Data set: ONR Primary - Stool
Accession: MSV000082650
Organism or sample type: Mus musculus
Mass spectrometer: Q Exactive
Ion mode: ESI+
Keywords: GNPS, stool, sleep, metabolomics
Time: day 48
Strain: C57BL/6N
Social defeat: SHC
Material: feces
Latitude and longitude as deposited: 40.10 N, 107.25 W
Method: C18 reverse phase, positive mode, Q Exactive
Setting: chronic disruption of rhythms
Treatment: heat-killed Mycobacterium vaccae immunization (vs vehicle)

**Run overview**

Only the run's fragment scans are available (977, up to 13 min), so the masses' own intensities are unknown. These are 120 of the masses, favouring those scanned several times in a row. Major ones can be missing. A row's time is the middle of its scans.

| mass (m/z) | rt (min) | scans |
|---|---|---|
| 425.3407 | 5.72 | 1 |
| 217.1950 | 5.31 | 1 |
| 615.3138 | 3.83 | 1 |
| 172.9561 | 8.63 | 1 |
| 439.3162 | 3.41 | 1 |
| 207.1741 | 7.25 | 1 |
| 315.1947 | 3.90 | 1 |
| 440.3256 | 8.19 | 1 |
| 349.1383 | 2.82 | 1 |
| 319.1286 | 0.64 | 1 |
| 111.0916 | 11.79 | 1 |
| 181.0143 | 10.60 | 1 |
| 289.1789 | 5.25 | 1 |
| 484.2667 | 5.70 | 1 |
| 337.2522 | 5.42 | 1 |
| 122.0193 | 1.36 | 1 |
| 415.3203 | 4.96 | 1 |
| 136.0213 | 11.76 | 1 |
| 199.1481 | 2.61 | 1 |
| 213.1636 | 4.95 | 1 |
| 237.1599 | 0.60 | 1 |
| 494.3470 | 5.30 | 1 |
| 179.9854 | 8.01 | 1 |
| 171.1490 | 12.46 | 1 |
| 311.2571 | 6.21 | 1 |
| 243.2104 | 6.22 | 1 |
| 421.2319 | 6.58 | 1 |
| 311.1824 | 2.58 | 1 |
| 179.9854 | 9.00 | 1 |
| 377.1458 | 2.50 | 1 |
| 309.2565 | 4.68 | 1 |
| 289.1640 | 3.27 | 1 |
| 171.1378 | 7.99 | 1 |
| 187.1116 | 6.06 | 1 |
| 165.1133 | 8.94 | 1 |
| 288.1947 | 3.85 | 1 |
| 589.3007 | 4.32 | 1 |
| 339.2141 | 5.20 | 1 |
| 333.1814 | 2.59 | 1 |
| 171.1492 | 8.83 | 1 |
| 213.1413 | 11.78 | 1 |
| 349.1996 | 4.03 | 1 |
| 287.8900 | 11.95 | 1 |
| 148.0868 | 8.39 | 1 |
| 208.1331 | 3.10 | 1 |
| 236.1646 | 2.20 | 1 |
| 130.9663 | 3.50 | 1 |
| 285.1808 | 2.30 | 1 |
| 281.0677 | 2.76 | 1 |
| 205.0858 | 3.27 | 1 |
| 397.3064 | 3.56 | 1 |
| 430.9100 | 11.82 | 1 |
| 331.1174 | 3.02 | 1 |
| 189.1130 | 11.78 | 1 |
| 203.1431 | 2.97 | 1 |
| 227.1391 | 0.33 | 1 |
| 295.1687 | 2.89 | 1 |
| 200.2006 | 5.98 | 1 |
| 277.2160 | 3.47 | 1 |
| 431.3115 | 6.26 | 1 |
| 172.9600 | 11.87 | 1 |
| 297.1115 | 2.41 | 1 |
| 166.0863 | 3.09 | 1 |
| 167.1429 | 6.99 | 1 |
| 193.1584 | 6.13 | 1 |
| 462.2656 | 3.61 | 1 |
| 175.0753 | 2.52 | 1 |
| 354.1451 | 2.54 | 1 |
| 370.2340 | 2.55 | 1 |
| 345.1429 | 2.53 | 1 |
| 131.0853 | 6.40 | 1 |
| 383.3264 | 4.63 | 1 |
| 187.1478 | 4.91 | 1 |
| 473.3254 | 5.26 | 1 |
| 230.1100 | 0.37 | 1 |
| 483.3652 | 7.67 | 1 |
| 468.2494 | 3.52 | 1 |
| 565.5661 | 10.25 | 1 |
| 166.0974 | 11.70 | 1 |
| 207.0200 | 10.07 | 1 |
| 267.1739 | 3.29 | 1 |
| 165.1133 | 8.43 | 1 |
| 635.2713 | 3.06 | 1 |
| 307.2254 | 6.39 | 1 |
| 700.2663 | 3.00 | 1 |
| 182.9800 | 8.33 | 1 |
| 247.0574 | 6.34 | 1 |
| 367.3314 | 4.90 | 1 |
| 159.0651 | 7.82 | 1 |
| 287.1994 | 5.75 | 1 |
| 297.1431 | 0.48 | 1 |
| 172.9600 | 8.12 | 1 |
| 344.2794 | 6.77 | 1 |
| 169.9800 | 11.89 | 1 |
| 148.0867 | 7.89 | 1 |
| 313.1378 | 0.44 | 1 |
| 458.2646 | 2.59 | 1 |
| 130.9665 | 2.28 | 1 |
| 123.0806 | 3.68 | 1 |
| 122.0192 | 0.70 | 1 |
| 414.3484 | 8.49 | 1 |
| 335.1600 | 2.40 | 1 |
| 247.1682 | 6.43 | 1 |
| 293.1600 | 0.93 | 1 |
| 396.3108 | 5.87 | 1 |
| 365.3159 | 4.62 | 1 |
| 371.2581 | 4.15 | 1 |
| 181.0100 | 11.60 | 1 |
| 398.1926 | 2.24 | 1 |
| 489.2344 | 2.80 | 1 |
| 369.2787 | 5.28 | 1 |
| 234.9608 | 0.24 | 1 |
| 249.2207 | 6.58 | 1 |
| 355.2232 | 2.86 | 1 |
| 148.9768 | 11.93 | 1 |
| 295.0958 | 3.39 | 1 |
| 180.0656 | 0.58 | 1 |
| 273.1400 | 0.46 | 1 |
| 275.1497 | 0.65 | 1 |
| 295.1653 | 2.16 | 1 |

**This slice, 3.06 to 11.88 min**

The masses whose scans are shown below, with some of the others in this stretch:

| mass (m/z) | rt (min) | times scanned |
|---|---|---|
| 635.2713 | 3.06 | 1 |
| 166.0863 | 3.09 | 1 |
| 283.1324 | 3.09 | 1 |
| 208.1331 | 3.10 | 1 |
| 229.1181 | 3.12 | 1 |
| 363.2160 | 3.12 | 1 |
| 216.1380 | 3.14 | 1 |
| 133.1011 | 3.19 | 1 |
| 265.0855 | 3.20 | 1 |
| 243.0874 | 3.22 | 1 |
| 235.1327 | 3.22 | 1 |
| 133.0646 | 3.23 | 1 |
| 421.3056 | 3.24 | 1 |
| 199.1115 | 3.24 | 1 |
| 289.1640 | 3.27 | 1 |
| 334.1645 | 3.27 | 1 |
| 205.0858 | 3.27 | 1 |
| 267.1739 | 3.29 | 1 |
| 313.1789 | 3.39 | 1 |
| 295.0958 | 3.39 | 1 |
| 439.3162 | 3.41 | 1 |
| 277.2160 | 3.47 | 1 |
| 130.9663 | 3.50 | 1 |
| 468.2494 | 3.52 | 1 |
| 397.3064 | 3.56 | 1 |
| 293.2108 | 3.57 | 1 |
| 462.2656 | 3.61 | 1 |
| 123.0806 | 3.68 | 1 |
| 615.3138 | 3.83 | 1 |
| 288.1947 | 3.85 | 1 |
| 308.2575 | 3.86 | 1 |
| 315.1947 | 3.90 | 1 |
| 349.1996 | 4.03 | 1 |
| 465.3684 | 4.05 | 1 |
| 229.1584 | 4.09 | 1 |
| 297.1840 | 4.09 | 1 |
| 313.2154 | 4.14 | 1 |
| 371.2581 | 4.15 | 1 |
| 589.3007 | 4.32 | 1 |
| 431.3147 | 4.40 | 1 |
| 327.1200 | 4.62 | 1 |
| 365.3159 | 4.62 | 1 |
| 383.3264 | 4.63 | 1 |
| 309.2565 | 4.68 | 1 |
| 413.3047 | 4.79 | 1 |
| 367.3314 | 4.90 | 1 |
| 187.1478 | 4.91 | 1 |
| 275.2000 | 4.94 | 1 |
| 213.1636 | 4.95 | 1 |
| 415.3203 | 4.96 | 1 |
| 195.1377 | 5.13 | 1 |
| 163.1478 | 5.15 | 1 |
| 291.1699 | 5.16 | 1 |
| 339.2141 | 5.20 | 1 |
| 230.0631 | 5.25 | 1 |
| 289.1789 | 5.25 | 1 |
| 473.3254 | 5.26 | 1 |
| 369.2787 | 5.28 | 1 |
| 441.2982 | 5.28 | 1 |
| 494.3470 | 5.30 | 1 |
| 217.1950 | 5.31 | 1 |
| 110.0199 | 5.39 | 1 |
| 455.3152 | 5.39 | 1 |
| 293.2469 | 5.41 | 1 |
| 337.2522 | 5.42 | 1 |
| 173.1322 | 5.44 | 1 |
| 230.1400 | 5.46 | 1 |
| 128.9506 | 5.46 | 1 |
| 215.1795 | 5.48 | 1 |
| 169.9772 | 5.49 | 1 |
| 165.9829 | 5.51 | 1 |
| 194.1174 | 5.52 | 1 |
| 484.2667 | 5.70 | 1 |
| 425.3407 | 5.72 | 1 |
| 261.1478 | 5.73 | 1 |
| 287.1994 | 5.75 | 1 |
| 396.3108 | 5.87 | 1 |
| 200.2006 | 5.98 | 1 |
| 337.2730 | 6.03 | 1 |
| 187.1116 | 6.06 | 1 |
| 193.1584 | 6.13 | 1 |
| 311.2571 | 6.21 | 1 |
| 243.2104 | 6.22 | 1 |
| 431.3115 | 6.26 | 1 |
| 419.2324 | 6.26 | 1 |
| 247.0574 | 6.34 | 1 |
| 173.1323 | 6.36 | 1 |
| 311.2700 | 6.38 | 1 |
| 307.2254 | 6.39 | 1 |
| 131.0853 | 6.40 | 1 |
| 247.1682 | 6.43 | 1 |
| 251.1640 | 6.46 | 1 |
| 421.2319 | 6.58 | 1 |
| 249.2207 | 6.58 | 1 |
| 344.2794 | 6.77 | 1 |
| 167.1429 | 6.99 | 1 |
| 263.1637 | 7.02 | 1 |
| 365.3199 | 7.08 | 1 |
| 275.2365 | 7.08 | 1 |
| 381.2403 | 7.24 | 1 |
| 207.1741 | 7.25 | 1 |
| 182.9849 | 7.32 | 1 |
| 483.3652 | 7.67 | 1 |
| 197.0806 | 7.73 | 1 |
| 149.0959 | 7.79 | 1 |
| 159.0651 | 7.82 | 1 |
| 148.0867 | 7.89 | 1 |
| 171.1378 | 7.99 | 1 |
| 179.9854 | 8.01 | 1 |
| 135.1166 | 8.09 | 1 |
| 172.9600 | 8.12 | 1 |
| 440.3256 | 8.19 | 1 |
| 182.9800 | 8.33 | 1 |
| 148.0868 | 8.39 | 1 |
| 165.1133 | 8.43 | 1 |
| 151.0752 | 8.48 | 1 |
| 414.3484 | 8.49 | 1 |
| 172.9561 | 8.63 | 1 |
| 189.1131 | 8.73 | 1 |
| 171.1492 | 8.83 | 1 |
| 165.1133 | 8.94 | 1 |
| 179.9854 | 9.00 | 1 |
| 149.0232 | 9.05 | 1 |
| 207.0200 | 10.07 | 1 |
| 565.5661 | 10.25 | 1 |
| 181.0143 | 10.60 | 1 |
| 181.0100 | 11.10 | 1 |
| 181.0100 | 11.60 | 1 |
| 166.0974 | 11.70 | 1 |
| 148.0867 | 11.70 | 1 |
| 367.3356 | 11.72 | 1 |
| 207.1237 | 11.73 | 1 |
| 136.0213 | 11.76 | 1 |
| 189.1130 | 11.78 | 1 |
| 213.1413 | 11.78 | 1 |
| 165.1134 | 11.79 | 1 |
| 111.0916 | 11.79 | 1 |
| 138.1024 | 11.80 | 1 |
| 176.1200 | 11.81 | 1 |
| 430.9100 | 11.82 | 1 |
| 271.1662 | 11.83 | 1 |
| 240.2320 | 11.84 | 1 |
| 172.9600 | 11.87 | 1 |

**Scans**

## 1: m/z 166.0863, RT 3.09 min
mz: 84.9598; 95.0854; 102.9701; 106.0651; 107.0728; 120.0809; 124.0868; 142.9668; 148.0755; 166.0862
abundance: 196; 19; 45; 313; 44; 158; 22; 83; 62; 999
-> C9H12NO2+; most likely C9H11NO2 as [M+H]+. No structure assigned.
Peak assignments:
  m/z 95.0854 C7H11+ (C2HNO2 lost)
  m/z 106.0651 C7H8N+ (C2H4O2 lost)
  m/z 107.0728 C7H9N+•
  m/z 120.0809 C8H10N+ (CH2O2 lost)
  m/z 148.0755 C9H10NO+ (H2O lost)
  m/z 166.0862 C9H12NO2+ (precursor)
Possible structures for C9H11NO2 [M+H]+ (probability):
  3-(4-Aminophenyl)propionic acid, Nc1ccc(CCC(=O)O)cc1 (0.25)
  3-(3-aminophenyl)propanoic acid, Nc1cccc(CCC(=O)O)c1 (0.03)
  something else (0.72)

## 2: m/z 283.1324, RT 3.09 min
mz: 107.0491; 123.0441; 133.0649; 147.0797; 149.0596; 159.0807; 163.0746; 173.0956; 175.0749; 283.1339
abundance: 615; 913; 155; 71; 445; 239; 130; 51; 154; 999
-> Composition C18H19O3+; not identified further.
Peak assignments:
  m/z 107.0491 C7H7O+
  m/z 123.0441 C7H7O2+
  m/z 133.0649 C9H9O+
  m/z 147.0797 C10H11O+
  m/z 149.0596 C9H9O2+
  m/z 159.0807 C11H11O+
  m/z 163.0746 C10H11O2+
  m/z 173.0956 C12H13O+
  m/z 175.0749 C11H11O2+
  m/z 283.1339 C18H19O3+ (precursor)

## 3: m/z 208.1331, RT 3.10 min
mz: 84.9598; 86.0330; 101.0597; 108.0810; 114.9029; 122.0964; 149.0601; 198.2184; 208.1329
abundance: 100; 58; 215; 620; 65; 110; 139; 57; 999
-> Composition C12H18NO2+; not identified further.
Peak assignments:
  m/z 101.0597 C5H9O2+
  m/z 108.0810 C7H10N+
  m/z 122.0964 C8H12N+ (C4H6O2 lost)
  m/z 149.0601 C9H9O2+ (C3H9N lost)
  m/z 208.1329 C12H18NO2+ (precursor)

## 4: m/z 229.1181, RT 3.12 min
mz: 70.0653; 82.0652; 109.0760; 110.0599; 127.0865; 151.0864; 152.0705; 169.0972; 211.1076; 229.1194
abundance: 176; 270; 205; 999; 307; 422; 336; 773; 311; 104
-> Composition C10H17N2O4+; not identified further.
Peak assignments:
  m/z 70.0653 C4H8N+
  m/z 82.0652 C5H8N+
  m/z 109.0760 C6H9N2+
  m/z 110.0599 C6H8NO+
  m/z 127.0865 C6H11N2O+
  m/z 151.0864 C8H11N2O+ (C2H6O3 lost)
  m/z 152.0705 C8H10NO2+ (C2H7NO2 lost)
  m/z 169.0972 C8H13N2O2+ (C2H4O2 lost)
  m/z 211.1076 C10H15N2O3+ (H2O lost)
  m/z 229.1194 C10H17N2O4+ (precursor)
Possible structures for C10H18N2O5 [M+H-H2O]+ (probability):
  CC(=O)NC1C(O)OC(C)C(O)C1NC(C)=O (0.05)
  2,4-diacetamido-2,4,6-trideoxy-altrose, CC(=O)NC1C(C)OC(O)C(NC(C)=O)C1O (0.05)
  something else (0.90)

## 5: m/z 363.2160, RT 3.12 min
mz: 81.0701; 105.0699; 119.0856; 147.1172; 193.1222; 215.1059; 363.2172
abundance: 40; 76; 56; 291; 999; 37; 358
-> C21H31O5+; most likely C21H30O5 as [M+H]+. No structure assigned.
Peak assignments:
  m/z 81.0701 C6H9+
  m/z 105.0699 C8H9+
  m/z 119.0856 C9H11+
  m/z 147.1172 C11H15+
  m/z 193.1222 C12H17O2+
  m/z 363.2172 C21H31O5+ (precursor)

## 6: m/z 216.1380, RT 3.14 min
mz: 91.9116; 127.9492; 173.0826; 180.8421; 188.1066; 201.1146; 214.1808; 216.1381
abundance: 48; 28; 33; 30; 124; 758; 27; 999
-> Composition C14H18NO+; not identified further.
Peak assignments:
  m/z 188.1066 C12H14NO+ (C2H4 lost)
  m/z 201.1146 C13H15NO+•
  m/z 216.1381 C14H18NO+ (precursor)

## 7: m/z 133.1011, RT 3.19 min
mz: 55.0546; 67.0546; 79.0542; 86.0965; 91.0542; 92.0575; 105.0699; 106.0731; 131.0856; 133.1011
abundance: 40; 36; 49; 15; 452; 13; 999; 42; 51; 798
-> Composition C10H13+; not identified further.
Peak assignments:
  m/z 79.0542 C6H7+ (C4H6 lost)
  m/z 91.0542 C7H7+ (C3H6 lost)
  m/z 105.0699 C8H9+ (C2H4 lost)
  m/z 133.1011 C10H13+ (precursor)

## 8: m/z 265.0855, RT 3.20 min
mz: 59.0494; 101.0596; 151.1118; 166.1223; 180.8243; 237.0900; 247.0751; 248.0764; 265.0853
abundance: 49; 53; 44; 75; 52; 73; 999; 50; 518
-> Composition C17H13O3+; not identified further.
Peak assignments:
  m/z 237.0900 C16H13O2+ (CO lost)
  m/z 247.0751 C17H11O2+ (H2O lost)
  m/z 265.0853 C17H13O3+ (precursor)

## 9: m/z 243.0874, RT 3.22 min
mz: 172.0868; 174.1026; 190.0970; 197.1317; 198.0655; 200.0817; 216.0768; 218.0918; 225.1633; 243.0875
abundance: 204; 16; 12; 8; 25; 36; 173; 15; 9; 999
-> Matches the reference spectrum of lumichrome. Formula C12H10N4O2, ion [M+H]+, structure Cc1cc2nc3nc(O)nc(O)c3nc2cc1C.
Peak assignments:
  m/z 172.0868 C10H10N3+ (C2HNO2 lost)
  m/z 198.0655 C11H8N3O+ (CH3NO lost)
  m/z 200.0817 C11H10N3O+ (HNCO lost)
  m/z 216.0768 C11H10N3O2+ (HCN lost)
  m/z 243.0875 C12H11N4O2+ (precursor)

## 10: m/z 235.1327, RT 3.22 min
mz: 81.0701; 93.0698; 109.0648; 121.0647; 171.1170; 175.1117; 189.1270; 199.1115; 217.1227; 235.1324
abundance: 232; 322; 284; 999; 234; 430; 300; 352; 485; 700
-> Composition C14H19O3+; not identified further.
Peak assignments:
  m/z 81.0701 C6H9+
  m/z 93.0698 C7H9+
  m/z 109.0648 C7H9O+
  m/z 121.0647 C8H9O+
  m/z 171.1170 C13H15+ (CH2O2 + H2O lost)
  m/z 175.1117 C12H15O+ (C2H4O2 lost)
  m/z 189.1270 C13H17O+ (CH2O2 lost)
  m/z 199.1115 C14H15O+ (2 H2O lost)
  m/z 217.1227 C14H17O2+ (H2O lost)
  m/z 235.1324 C14H19O3+ (precursor)

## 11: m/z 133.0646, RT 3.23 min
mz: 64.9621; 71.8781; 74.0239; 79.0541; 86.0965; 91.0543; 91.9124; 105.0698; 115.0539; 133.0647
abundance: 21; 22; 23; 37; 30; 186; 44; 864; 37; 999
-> Composition C9H9O+; not identified further.
Peak assignments:
  m/z 79.0541 C6H7+ (C3H2O lost)
  m/z 91.0543 C7H7+ (C2H2O lost)
  m/z 105.0698 C8H9+ (CO lost)
  m/z 115.0539 C9H7+ (H2O lost)
  m/z 133.0647 C9H9O+ (precursor)

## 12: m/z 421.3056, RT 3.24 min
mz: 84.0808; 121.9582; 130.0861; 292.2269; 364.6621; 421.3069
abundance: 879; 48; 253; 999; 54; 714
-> Composition C24H41N2O4+; not identified further.
Peak assignments:
  m/z 84.0808 C5H10N+
  m/z 130.0861 C6H12NO2+
  m/z 292.2269 C18H30NO2+
  m/z 421.3069 C24H41N2O4+ (precursor)
Possible structures for C24H40N2O4 [M+H]+ (probability):
  C1CC2CC(CCN(CC3CO3)CC3CO3)CC(C1)C2CN(CC1CO1)CC1CO1 (0.06)
  CCCCCCCC(O)NC(CN1CCCC1)C(O)c1cc(C)c2c(c1)OCCO2 (0.04)
  CCCCCCCC(=O)NC(CN1CCCC1)C(O)c1ccc(O)c(OCCC)c1 (0.03)
  something else (0.87)

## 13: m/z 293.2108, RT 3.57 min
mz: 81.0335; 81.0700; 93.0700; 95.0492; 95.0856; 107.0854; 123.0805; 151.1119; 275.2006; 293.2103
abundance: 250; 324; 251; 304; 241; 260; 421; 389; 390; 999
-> Level 3: related to FA 18:3;O, with -H2 (-2.0157 Da). 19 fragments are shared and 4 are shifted. Formula C18H28O3, [M+H]+. The link is tentative.
Peak assignments:
  m/z 81.0335 C5H5O+
  m/z 81.0700 C6H9+
  m/z 93.0700 C7H9+
  m/z 95.0492 C6H7O+
  m/z 95.0856 C7H11+
  m/z 107.0854 C8H11+
  m/z 123.0805 C8H11O+
  m/z 151.1119 C10H15O+
  m/z 275.2006 C18H27O2+ (H2O lost)
  m/z 293.2103 C18H29O3+ (precursor)

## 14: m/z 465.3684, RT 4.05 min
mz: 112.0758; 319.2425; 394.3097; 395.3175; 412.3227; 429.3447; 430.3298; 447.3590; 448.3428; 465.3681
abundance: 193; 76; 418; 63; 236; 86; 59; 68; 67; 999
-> [M+H]+ of C27H48N2O4; probably 1,3-diaminopropane-CA, CC(CCC(=O)NCCCN)C1CCC2C3C(O)CC4CC(O)CCC4(C)C3CC(O)C12C or a near isomer.
Peak assignments:
  m/z 112.0758 C6H10NO+
  m/z 319.2425 C24H31+
  m/z 394.3097 C27H40NO+
  m/z 395.3175 C27H41NO+•
  m/z 412.3227 C27H42NO2+ (2 H2O + NH3 lost)
  m/z 430.3298 C27H44NO3+ (H2O + NH3 lost)
  m/z 447.3590 C27H47N2O3+ (H2O lost)
  m/z 448.3428 C27H46NO4+ (NH3 lost)
  m/z 465.3681 C27H49N2O4+ (precursor)
Possible structures for C27H48N2O4 [M+H]+ (probability):
  1,3-diaminopropane-CA, CC(CCC(=O)NCCCN)C1CCC2C3C(O)CC4CC(O)CCC4(C)C3CC(O)C12C (0.35)
  CC(CCC(=O)NCCCN)C1CCC2C3C(O)C(O)C4CC(O)CCC4(C)C3CCC12C (in silico) (0.03)
  something else (0.62)

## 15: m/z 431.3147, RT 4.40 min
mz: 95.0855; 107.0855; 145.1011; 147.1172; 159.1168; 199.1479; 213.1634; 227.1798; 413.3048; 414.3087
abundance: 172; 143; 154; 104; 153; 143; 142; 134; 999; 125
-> [M+H-2H2O]+ of C27H46O6; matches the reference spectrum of CC(CCCC(CO)C(=O)O)C1CCC2C3C(O)CC4CC(O)CCC4(C)C3CC(O)C12C.
Peak assignments:
  m/z 95.0855 C7H11+
  m/z 107.0855 C8H11+
  m/z 145.1011 C11H13+
  m/z 147.1172 C11H15+
  m/z 159.1168 C12H15+
  m/z 199.1479 C15H19+
  m/z 213.1634 C16H21+
  m/z 227.1798 C17H23+
  m/z 413.3048 C27H41O3+ (H2O lost)

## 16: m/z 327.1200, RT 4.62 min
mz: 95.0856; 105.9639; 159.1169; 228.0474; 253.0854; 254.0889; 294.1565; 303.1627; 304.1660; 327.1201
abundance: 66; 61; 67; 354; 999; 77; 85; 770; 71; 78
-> Low-mass fragments fit 159.1169 C12H15+, 95.0856 C7H11+. No confident formula. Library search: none.

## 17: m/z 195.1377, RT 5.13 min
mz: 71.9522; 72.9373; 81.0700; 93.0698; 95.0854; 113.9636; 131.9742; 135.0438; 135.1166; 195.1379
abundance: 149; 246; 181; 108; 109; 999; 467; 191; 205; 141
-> C12H19O2+; most likely C12H18O2 as [M+H]+. No structure assigned. Much of the strong signal is not assigned to this ion.

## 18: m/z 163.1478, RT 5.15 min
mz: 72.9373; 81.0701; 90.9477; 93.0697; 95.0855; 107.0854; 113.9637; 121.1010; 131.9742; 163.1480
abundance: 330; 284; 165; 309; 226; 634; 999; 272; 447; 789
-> Composition C12H19+; not identified further. This scan alone may not settle the call.

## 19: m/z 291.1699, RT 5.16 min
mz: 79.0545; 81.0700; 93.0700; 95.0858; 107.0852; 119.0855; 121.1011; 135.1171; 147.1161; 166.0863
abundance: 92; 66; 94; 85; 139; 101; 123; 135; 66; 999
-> C16H23N2O3+; most likely C16H22N2O3 as [M+H]+. No structure assigned.
Peak assignments:
  m/z 79.0545 C6H7+
  m/z 81.0700 C6H9+
  m/z 93.0700 C7H9+
  m/z 95.0858 C7H11+
  m/z 107.0852 C8H11+
  m/z 119.0855 C9H11+
  m/z 121.1011 C9H13+
  m/z 135.1171 C10H15+
  m/z 147.1161 C11H15+
  m/z 166.0863 C9H12NO2+

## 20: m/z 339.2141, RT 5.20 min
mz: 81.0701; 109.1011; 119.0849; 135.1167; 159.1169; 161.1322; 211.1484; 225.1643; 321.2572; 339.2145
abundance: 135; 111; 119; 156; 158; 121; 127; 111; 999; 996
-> Low-mass fragments fit 161.1322 C12H17+, 159.1169 C12H15+, 135.1167 C10H15+, 119.0849 C9H11+, 109.1011 C8H13+, 81.0701 C6H9+. No confident formula. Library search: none.

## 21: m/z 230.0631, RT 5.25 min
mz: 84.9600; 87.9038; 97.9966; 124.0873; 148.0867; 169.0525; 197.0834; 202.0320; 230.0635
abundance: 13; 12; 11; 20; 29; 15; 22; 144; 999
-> C13H12NOS+; most likely C13H11NOS as [M+H]+. No structure assigned.
Peak assignments:
  m/z 169.0525 C11H7NO+•
  m/z 197.0834 C13H11NO+•
  m/z 202.0320 C11H8NOS+ (C2H4 lost)
  m/z 230.0635 C13H12NOS+ (precursor)
Possible structures for C13H11NOS [M+H]+ (probability):
  CCN1C(=O)c2cccc3c(S)ccc1c23 (in silico) (0.15)
  something else (0.85)

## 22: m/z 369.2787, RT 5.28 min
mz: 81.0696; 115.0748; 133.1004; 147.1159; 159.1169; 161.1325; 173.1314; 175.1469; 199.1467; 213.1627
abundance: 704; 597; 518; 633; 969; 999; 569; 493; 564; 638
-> C25H37O2+; most likely C25H40O4 as [M+H-2H2O]+. No structure assigned. Likely class: Steroids and steroid derivatives.
Peak assignments:
  m/z 81.0696 C6H9+
  m/z 115.0748 C6H11O2+
  m/z 133.1004 C10H13+
  m/z 147.1159 C11H15+
  m/z 159.1169 C12H15+
  m/z 161.1325 C12H17+

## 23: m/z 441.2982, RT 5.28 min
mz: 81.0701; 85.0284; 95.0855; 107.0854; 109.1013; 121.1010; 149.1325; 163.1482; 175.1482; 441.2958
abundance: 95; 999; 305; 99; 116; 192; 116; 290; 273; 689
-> Candidate ion formulas, none certain: C28H41O4+ 0.56. Assuming C28H41O4+: peaks explained: 175.1482 C13H19+, 163.1482 C12H19+, 149.1325 C11H17+, 121.1010 C9H13+, 109.1013 C8H13+, 107.0854 C8H11+, 95.0855 C7H11+, 85.0284 C4H5O2+, 81.0701 C6H9+. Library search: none.

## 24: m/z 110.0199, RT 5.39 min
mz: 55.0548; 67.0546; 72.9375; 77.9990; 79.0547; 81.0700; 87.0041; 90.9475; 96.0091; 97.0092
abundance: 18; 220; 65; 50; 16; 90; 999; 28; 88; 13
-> Reads as inorganic or metal-containing ion. This scan alone may not settle the call.

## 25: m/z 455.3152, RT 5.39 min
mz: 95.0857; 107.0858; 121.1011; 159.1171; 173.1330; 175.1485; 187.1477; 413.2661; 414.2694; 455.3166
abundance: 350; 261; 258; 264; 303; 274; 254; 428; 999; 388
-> Composition C29H43O4+; not identified further. This scan alone may not settle the call.
Peak assignments:
  m/z 95.0857 C7H11+
  m/z 107.0858 C8H11+
  m/z 121.1011 C9H13+
  m/z 159.1171 C12H15+
  m/z 173.1330 C13H17+
  m/z 175.1485 C13H19+
  m/z 187.1477 C14H19+
  m/z 455.3166 C29H43O4+ (precursor)

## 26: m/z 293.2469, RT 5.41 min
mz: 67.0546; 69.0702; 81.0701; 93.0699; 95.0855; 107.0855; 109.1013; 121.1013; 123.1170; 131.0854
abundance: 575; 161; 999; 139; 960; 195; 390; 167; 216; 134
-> Tentatively the lipid FA 18:3 methyl ester (C19H32O2, [M+H]+).
Peak assignments:
  m/z 67.0546 C5H7+
  m/z 69.0702 C5H9+
  m/z 81.0701 C6H9+
  m/z 93.0699 C7H9+
  m/z 95.0855 C7H11+
  m/z 107.0855 C8H11+
  m/z 109.1013 C8H13+
  m/z 121.1013 C9H13+
  m/z 123.1170 C9H15+
  m/z 131.0854 C10H11+

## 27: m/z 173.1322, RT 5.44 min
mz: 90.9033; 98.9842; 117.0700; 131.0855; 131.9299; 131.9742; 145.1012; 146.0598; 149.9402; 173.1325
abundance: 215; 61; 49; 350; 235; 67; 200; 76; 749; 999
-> Composition C13H17+; not identified further. This scan alone may not settle the call.

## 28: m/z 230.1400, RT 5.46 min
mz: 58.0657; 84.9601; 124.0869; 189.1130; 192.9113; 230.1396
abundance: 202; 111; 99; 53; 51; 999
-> Best ion formula, uncertain: C12H16N5+. This scan alone may not settle the call.
Peak assignments:
  m/z 58.0657 C3H8N+
  m/z 124.0869 C6H10N3+
  m/z 189.1130 C10H13N4+ (C2H3N lost)
  m/z 230.1396 C12H16N5+ (precursor)

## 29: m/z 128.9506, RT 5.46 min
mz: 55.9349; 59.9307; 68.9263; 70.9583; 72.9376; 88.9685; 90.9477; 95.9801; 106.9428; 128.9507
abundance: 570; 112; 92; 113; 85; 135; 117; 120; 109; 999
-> Reads as inorganic or metal-containing ion.

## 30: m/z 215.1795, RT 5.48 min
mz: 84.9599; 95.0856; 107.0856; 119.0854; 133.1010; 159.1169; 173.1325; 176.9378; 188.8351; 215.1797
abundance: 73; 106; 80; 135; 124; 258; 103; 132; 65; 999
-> Composition C16H23+; not identified further. This scan alone may not settle the call.
Peak assignments:
  m/z 95.0856 C7H11+
  m/z 107.0856 C8H11+
  m/z 119.0854 C9H11+ (C7H12 lost)
  m/z 133.1010 C10H13+ (C6H10 lost)
  m/z 159.1169 C12H15+ (C4H8 lost)
  m/z 173.1325 C13H17+ (C3H6 lost)
  m/z 215.1797 C16H23+ (precursor)

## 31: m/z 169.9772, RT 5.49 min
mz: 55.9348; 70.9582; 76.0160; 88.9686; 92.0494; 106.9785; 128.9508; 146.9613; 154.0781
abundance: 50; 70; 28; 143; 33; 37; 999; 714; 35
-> Reads as inorganic or metal-containing ion.

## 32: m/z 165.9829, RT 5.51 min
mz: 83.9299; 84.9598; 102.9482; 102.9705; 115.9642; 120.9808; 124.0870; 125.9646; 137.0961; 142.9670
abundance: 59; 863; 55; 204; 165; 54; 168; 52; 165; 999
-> Reads as inorganic or metal-containing ion.

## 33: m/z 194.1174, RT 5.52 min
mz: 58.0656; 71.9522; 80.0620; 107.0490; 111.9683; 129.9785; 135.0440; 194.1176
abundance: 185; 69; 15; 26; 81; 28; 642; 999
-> [M]+ of C11H16NO2; best candidate, uncertain: (4-carboxyphenyl)methyl-trimethylazanium, C[N+](C)(C)Cc1ccc(C(=O)O)cc1.
Peak assignments:
  m/z 58.0656 C3H8N+
  m/z 107.0490 C7H7O+ (C4H9NO lost)
  m/z 135.0440 C8H7O2+ (C3H9N lost)
  m/z 194.1176 C11H16NO2+ (precursor)
Possible structures for C11H16NO2 [M]+ (probability):
  (4-carboxyphenyl)methyl-trimethylazanium, C[N+](C)(C)Cc1ccc(C(=O)O)cc1 (0.58)
  (3-carboxyphenyl)methyl-trimethylazanium, C[N+](C)(C)Cc1cccc(C(=O)O)c1 (0.06)
  something else (0.36)

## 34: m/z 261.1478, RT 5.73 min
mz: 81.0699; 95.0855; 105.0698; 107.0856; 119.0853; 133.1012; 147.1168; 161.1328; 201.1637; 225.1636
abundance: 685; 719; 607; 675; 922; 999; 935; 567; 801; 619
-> Composition C16H21O3+; not identified further.
Peak assignments:
  m/z 81.0699 C6H9+
  m/z 95.0855 C7H11+
  m/z 105.0698 C8H9+
  m/z 107.0856 C8H11+
  m/z 119.0853 C9H11+
  m/z 133.1012 C10H13+
  m/z 147.1168 C11H15+
  m/z 161.1328 C12H17+

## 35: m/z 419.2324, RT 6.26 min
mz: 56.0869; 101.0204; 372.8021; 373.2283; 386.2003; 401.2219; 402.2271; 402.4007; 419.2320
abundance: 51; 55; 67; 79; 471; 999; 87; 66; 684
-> Composition C26H31N2O3+; not identified further.
Peak assignments:
  m/z 373.2283 C25H29N2O+ (CH2O2 lost)
  m/z 386.2003 C25H26N2O2+•
  m/z 401.2219 C26H29N2O2+ (H2O lost)
  m/z 419.2320 C26H31N2O3+ (precursor)

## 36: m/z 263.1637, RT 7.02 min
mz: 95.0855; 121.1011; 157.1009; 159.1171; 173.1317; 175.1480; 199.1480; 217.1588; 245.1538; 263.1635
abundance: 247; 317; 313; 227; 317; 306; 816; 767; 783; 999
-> Composition C16H23O3+; not identified further.
Peak assignments:
  m/z 95.0855 C7H11+
  m/z 121.1011 C9H13+
  m/z 157.1009 C12H13+
  m/z 159.1171 C12H15+
  m/z 173.1317 C13H17+ (C3H6O3 lost)
  m/z 175.1480 C13H19+ (C3H4O3 lost)
  m/z 199.1480 C15H19+ (CH2O2 + H2O lost)
  m/z 217.1588 C15H21O+ (CH2O2 lost)
  m/z 245.1538 C16H21O2+ (H2O lost)
  m/z 263.1635 C16H23O3+ (precursor)

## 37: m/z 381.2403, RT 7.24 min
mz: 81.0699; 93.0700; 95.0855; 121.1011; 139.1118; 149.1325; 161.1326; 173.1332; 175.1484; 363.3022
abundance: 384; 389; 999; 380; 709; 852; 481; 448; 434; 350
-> Low-mass fragments fit 173.1332 C13H17+, 161.1326 C12H17+, 149.1325 C11H17+, 139.1118 C9H15O+, 121.1011 C9H13+, 95.0855 C7H11+, 93.0700 C7H9+, 81.0699 C6H9+. Candidate ion formulas, none certain: C25H33O3+ 0.33. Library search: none.

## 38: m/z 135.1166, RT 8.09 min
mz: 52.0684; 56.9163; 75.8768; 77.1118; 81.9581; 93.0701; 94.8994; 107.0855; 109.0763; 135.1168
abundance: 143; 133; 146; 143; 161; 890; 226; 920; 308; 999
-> Composition C10H15+; not identified further. This scan alone may not settle the call.
Peak assignments:
  m/z 93.0701 C7H9+ (C3H6 lost)
  m/z 107.0855 C8H11+ (C2H4 lost)
  m/z 135.1168 C10H15+ (precursor)

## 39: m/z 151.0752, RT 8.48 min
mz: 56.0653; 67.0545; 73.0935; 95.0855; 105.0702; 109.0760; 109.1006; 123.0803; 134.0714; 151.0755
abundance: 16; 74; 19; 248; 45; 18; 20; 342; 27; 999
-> Composition C9H11O2+; not identified further.
Peak assignments:
  m/z 67.0545 C5H7+ (C4H4O2 lost)
  m/z 95.0855 C7H11+ (C2O2 lost)
  m/z 105.0702 C8H9+ (CH2O2 lost)
  m/z 123.0803 C8H11O+ (CO lost)
  m/z 151.0755 C9H11O2+ (precursor)

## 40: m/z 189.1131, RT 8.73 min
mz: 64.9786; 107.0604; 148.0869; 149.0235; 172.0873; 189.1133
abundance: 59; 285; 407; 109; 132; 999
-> Composition C10H13N4+; not identified further.
Peak assignments:
  m/z 107.0604 C6H7N2+ (C4H6N2 lost)
  m/z 148.0869 C8H10N3+ (C2H3N lost)
  m/z 172.0873 C10H10N3+ (NH3 lost)
  m/z 189.1133 C10H13N4+ (precursor)

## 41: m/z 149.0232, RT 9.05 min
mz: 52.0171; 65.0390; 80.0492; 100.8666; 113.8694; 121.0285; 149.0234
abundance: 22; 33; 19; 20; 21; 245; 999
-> Composition C8H5O3+; not identified further.
Peak assignments:
  m/z 65.0390 C5H5+ (C3O3 lost)
  m/z 121.0285 C7H5O2+ (CO lost)
  m/z 149.0234 C8H5O3+ (precursor)

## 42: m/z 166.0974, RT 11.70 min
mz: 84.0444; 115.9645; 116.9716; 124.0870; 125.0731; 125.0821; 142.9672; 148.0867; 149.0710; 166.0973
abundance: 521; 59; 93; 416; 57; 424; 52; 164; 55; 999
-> Composition C8H12N3O+; not identified further.
Peak assignments:
  m/z 84.0444 C4H6NO+ (C4H6N2 lost)
  m/z 124.0870 C6H10N3+ (C2H2O lost)
  m/z 148.0867 C8H10N3+ (H2O lost)
  m/z 149.0710 C8H9N2O+ (NH3 lost)
  m/z 166.0973 C8H12N3O+ (precursor)

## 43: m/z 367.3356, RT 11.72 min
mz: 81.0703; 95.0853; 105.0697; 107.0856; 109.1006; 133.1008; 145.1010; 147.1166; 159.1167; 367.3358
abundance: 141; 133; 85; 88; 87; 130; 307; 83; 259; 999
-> Composition C27H43+; not identified further.
Peak assignments:
  m/z 81.0703 C6H9+
  m/z 95.0853 C7H11+
  m/z 105.0697 C8H9+
  m/z 107.0856 C8H11+
  m/z 109.1006 C8H13+
  m/z 133.1008 C10H13+
  m/z 145.1010 C11H13+
  m/z 147.1166 C11H15+
  m/z 159.1167 C12H15+
  m/z 367.3358 C27H43+ (precursor)

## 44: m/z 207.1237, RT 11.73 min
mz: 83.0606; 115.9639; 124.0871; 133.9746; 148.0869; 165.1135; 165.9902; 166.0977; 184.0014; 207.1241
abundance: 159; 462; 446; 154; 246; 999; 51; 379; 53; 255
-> Composition C10H15N4O+; not identified further.
Peak assignments:
  m/z 83.0606 C4H7N2+
  m/z 124.0871 C6H10N3+ (C4H5NO lost)
  m/z 148.0869 C8H10N3+ (C2H5NO lost)
  m/z 165.1135 C8H13N4+ (C2H2O lost)
  m/z 166.0977 C8H12N3O+ (C2H3N lost)
  m/z 207.1241 C10H15N4O+ (precursor)

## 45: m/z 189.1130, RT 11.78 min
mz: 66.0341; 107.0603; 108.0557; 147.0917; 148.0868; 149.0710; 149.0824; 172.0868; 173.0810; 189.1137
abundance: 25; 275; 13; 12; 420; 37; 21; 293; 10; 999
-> Composition C10H13N4+; not identified further.
Peak assignments:
  m/z 66.0341 C4H4N+
  m/z 107.0603 C6H7N2+ (C4H6N2 lost)
  m/z 148.0868 C8H10N3+ (C2H3N lost)
  m/z 149.0824 C7H9N4+ (C3H4 lost)
  m/z 172.0868 C10H10N3+ (NH3 lost)
  m/z 189.1137 C10H13N4+ (precursor)

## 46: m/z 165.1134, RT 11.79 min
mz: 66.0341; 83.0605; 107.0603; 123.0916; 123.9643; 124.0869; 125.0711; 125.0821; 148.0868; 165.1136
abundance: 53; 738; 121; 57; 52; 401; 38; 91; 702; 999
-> Composition C8H13N4+; not identified further.
Peak assignments:
  m/z 66.0341 C4H4N+ (C4H9N3 lost)
  m/z 83.0605 C4H7N2+ (C4H6N2 lost)
  m/z 107.0603 C6H7N2+ (C2H6N2 lost)
  m/z 123.0916 C7H11N2+ (CH2N2 lost)
  m/z 124.0869 C6H10N3+ (C2H3N lost)
  m/z 125.0821 C5H9N4+ (C3H4 lost)
  m/z 148.0868 C8H10N3+ (NH3 lost)
  m/z 165.1136 C8H13N4+ (precursor)

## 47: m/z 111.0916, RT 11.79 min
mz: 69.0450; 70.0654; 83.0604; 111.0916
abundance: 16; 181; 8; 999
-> Composition C6H11N2+; not identified further.
Peak assignments:
  m/z 69.0450 C3H5N2+ (C3H6 lost)
  m/z 70.0654 C4H8N+ (C2H3N lost)
  m/z 83.0604 C4H7N2+ (C2H4 lost)
  m/z 111.0916 C6H11N2+ (precursor)

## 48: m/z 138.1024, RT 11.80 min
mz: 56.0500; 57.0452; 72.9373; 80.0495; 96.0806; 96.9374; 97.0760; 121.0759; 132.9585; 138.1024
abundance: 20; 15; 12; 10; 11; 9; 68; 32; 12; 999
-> Composition C7H12N3+; not identified further.
Peak assignments:
  m/z 56.0500 C3H6N+ (C4H6N2 lost)
  m/z 57.0452 C2H5N2+ (C5H7N lost)
  m/z 80.0495 C5H6N+ (C2H6N2 lost)
  m/z 96.0806 C6H10N+ (CH2N2 lost)
  m/z 97.0760 C5H9N2+ (C2H3N lost)
  m/z 121.0759 C7H9N2+ (NH3 lost)
  m/z 138.1024 C7H12N3+ (precursor)

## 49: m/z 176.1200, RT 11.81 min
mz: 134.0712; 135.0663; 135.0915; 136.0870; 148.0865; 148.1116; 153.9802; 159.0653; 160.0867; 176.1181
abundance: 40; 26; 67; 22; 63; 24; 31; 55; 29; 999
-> Composition C10H14N3+; not identified further.
Peak assignments:
  m/z 134.0712 C7H8N3+ (C3H6 lost)
  m/z 135.0915 C8H11N2+ (C2H3N lost)
  m/z 136.0870 C7H10N3+ (C3H4 lost)
  m/z 148.0865 C8H10N3+ (C2H4 lost)
  m/z 160.0867 C9H10N3+ (CH4 lost)
  m/z 176.1181 C10H14N3+ (precursor)

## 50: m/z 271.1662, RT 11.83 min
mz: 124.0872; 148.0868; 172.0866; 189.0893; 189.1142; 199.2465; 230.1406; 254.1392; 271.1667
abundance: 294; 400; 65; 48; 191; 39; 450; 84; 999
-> Best ion formula, uncertain: C14H19N6+.
Peak assignments:
  m/z 124.0872 C6H10N3+
  m/z 148.0868 C8H10N3+
  m/z 172.0866 C10H10N3+ (C4H9N3 lost)
  m/z 189.0893 C8H9N6+ (C6H10 lost)
  m/z 189.1142 C10H13N4+ (C4H6N2 lost)
  m/z 230.1406 C12H16N5+ (C2H3N lost)
  m/z 254.1392 C14H16N5+ (NH3 lost)
  m/z 271.1667 C14H19N6+ (precursor)

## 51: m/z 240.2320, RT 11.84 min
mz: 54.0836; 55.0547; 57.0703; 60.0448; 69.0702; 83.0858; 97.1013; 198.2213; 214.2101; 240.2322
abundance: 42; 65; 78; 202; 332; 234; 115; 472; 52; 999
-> Composition C15H30NO+; not identified further.
Peak assignments:
  m/z 55.0547 C4H7+
  m/z 57.0703 C4H9+
  m/z 60.0448 C2H6NO+
  m/z 69.0702 C5H9+
  m/z 83.0858 C6H11+
  m/z 97.1013 C7H13+
  m/z 198.2213 C13H28N+ (C2H2O lost)
  m/z 240.2322 C15H30NO+ (precursor)

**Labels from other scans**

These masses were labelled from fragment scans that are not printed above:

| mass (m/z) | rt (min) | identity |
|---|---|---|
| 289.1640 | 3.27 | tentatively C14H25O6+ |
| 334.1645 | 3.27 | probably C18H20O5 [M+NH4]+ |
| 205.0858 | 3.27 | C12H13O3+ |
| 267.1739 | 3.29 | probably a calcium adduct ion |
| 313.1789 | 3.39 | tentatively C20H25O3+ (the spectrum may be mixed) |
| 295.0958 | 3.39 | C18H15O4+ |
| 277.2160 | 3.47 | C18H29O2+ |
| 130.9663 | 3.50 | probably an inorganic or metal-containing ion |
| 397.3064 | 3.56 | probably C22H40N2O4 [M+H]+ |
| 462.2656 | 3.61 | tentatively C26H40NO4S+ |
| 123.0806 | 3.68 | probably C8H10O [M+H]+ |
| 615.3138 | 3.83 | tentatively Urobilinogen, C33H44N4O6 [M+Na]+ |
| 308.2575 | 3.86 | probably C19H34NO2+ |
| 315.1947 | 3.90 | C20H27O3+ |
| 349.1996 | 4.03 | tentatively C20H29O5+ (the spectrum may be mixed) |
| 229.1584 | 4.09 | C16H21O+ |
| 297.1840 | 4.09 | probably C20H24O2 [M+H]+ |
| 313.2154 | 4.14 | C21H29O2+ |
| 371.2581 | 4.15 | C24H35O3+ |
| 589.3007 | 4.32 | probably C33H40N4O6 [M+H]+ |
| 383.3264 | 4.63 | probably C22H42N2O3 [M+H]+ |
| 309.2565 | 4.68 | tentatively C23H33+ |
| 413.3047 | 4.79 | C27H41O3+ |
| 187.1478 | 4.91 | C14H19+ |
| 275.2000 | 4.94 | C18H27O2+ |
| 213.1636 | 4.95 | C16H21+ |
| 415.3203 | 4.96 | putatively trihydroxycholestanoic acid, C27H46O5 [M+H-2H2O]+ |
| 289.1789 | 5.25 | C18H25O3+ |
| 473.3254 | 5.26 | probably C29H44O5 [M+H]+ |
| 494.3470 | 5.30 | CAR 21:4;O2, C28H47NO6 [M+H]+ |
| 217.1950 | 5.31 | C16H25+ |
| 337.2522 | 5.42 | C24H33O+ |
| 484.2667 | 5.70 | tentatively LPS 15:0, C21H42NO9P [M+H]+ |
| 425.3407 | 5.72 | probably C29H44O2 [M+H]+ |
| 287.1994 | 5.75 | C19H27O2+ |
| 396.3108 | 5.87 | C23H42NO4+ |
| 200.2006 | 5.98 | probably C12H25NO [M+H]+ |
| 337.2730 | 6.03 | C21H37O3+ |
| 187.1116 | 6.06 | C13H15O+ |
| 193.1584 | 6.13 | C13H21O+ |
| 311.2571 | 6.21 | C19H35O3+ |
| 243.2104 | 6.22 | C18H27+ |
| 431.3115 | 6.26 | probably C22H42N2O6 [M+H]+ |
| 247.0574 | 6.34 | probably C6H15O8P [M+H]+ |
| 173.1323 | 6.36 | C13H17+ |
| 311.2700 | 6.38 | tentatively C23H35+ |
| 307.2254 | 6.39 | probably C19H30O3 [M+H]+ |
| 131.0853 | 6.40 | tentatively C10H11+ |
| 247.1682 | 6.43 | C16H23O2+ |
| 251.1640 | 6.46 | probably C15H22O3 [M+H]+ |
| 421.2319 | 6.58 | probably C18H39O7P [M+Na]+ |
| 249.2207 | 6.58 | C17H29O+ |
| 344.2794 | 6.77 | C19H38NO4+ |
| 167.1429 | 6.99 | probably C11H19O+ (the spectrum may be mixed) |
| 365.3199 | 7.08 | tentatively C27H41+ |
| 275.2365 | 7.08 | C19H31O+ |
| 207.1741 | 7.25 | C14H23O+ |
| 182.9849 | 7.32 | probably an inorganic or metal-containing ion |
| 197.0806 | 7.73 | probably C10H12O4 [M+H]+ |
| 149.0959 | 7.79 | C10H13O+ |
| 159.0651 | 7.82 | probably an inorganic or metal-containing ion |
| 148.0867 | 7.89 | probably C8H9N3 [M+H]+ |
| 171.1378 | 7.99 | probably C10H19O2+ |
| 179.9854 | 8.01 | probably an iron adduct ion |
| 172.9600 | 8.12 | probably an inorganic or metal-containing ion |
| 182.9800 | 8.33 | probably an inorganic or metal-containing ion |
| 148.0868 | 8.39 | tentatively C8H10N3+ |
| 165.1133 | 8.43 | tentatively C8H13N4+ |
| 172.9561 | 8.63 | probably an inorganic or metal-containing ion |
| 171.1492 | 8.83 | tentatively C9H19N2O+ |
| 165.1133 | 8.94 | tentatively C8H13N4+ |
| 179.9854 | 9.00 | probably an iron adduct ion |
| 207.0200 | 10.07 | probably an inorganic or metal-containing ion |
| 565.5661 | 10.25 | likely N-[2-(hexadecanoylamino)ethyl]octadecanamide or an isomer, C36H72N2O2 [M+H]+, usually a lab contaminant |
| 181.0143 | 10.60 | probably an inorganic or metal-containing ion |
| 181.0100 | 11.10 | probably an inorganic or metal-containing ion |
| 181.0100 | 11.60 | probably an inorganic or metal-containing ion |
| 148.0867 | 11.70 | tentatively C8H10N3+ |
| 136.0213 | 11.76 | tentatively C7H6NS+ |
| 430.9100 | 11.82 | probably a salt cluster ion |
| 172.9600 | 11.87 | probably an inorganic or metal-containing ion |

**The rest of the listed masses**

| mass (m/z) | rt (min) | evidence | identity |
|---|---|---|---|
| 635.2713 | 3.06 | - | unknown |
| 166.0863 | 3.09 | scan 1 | probably C9H11NO2 [M+H]+ |
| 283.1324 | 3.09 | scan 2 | C18H19O3+ |
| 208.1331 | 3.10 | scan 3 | C12H18NO2+ |
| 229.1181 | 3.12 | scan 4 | C10H17N2O4+ |
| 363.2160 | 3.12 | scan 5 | probably C21H30O5 [M+H]+ |
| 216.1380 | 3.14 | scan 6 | C14H18NO+ |
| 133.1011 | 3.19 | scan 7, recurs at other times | C10H13+ (perhaps background, or a peak's tail) |
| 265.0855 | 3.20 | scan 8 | C17H13O3+ |
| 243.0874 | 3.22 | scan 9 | putatively lumichrome, C12H10N4O2 [M+H]+ |
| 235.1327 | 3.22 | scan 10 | C14H19O3+ |
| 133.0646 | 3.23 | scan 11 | C9H9O+ |
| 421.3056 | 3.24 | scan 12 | C24H41N2O4+ |
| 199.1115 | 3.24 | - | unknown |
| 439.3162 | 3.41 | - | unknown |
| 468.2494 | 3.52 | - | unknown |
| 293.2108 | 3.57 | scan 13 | probably C18H28O3 [M+H]+ |
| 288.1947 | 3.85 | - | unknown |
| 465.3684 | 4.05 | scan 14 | likely 1,3-diaminopropane-CA or an isomer, C27H48N2O4 [M+H]+ |
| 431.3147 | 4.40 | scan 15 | putatively CC(CCCC(CO)C(=O)O)C1CCC2C3C(O)CC4CC(O)CCC4(C)C3CC(O)C12C, C27H46O6 [M+H-2H2O]+ |
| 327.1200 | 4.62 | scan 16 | unknown |
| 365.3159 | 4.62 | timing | probably [M+H-H2O]+ of the molecule that gives 383.3264 (C22H42N2O3) |
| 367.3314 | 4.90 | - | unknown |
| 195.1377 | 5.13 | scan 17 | probably C12H18O2 [M+H]+ (the spectrum may be mixed) |
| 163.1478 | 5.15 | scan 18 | probably C12H19+ |
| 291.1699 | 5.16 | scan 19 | probably C16H22N2O3 [M+H]+ |
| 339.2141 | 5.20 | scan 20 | unknown |
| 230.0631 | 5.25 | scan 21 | probably C13H11NOS [M+H]+ |
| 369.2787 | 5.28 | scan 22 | probably C25H40O4 [M+H-2H2O]+ |
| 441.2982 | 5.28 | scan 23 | unknown |
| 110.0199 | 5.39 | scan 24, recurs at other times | probably an inorganic or metal-containing ion (perhaps background, or a peak's tail) |
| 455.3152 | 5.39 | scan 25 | probably C29H43O4+ |
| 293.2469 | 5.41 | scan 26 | tentatively FA 18:3 methyl ester, C19H32O2 [M+H]+ |
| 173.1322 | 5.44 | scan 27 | probably C13H17+ |
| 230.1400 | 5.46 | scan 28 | tentatively C12H16N5+ |
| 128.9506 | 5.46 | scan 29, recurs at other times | probably an inorganic or metal-containing ion (perhaps background, or a peak's tail) |
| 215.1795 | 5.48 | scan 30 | probably C16H23+ |
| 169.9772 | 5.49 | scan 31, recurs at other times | probably an inorganic or metal-containing ion (perhaps background, or a peak's tail) |
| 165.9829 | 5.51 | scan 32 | probably an inorganic or metal-containing ion |
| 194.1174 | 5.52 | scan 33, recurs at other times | tentatively (4-carboxyphenyl)methyl-trimethylazanium, C11H16NO2 [M]+, usually a lab contaminant (perhaps background, or a peak's tail) |
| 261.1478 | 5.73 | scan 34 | C16H21O3+ |
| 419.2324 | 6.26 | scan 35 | C26H31N2O3+ |
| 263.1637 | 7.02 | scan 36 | C16H23O3+ |
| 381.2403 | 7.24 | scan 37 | unknown |
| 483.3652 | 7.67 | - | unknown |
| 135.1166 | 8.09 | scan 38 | probably C10H15+ |
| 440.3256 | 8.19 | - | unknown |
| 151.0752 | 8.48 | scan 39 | C9H11O2+ |
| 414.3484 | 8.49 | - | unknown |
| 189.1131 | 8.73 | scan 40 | C10H13N4+ |
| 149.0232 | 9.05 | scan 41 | C8H5O3+ |
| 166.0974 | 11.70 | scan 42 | C8H12N3O+ |
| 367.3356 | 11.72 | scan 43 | C27H43+ |
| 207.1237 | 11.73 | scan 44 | C10H15N4O+ |
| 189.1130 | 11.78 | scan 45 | C10H13N4+ |
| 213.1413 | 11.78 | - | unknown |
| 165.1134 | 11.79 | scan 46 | C8H13N4+ |
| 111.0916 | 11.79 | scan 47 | C6H11N2+ |
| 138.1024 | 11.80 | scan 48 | C7H12N3+ |
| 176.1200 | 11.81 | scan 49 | C10H14N3+ |
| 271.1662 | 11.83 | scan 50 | tentatively C14H19N6+ |
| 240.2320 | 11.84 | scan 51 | C15H30NO+ |

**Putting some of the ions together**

- At 4.63 min, 2 masses probably come from one molecule, C22H42N2O3: 383.3264 [M+H]+ and 365.3159 [M+H-H2O]+.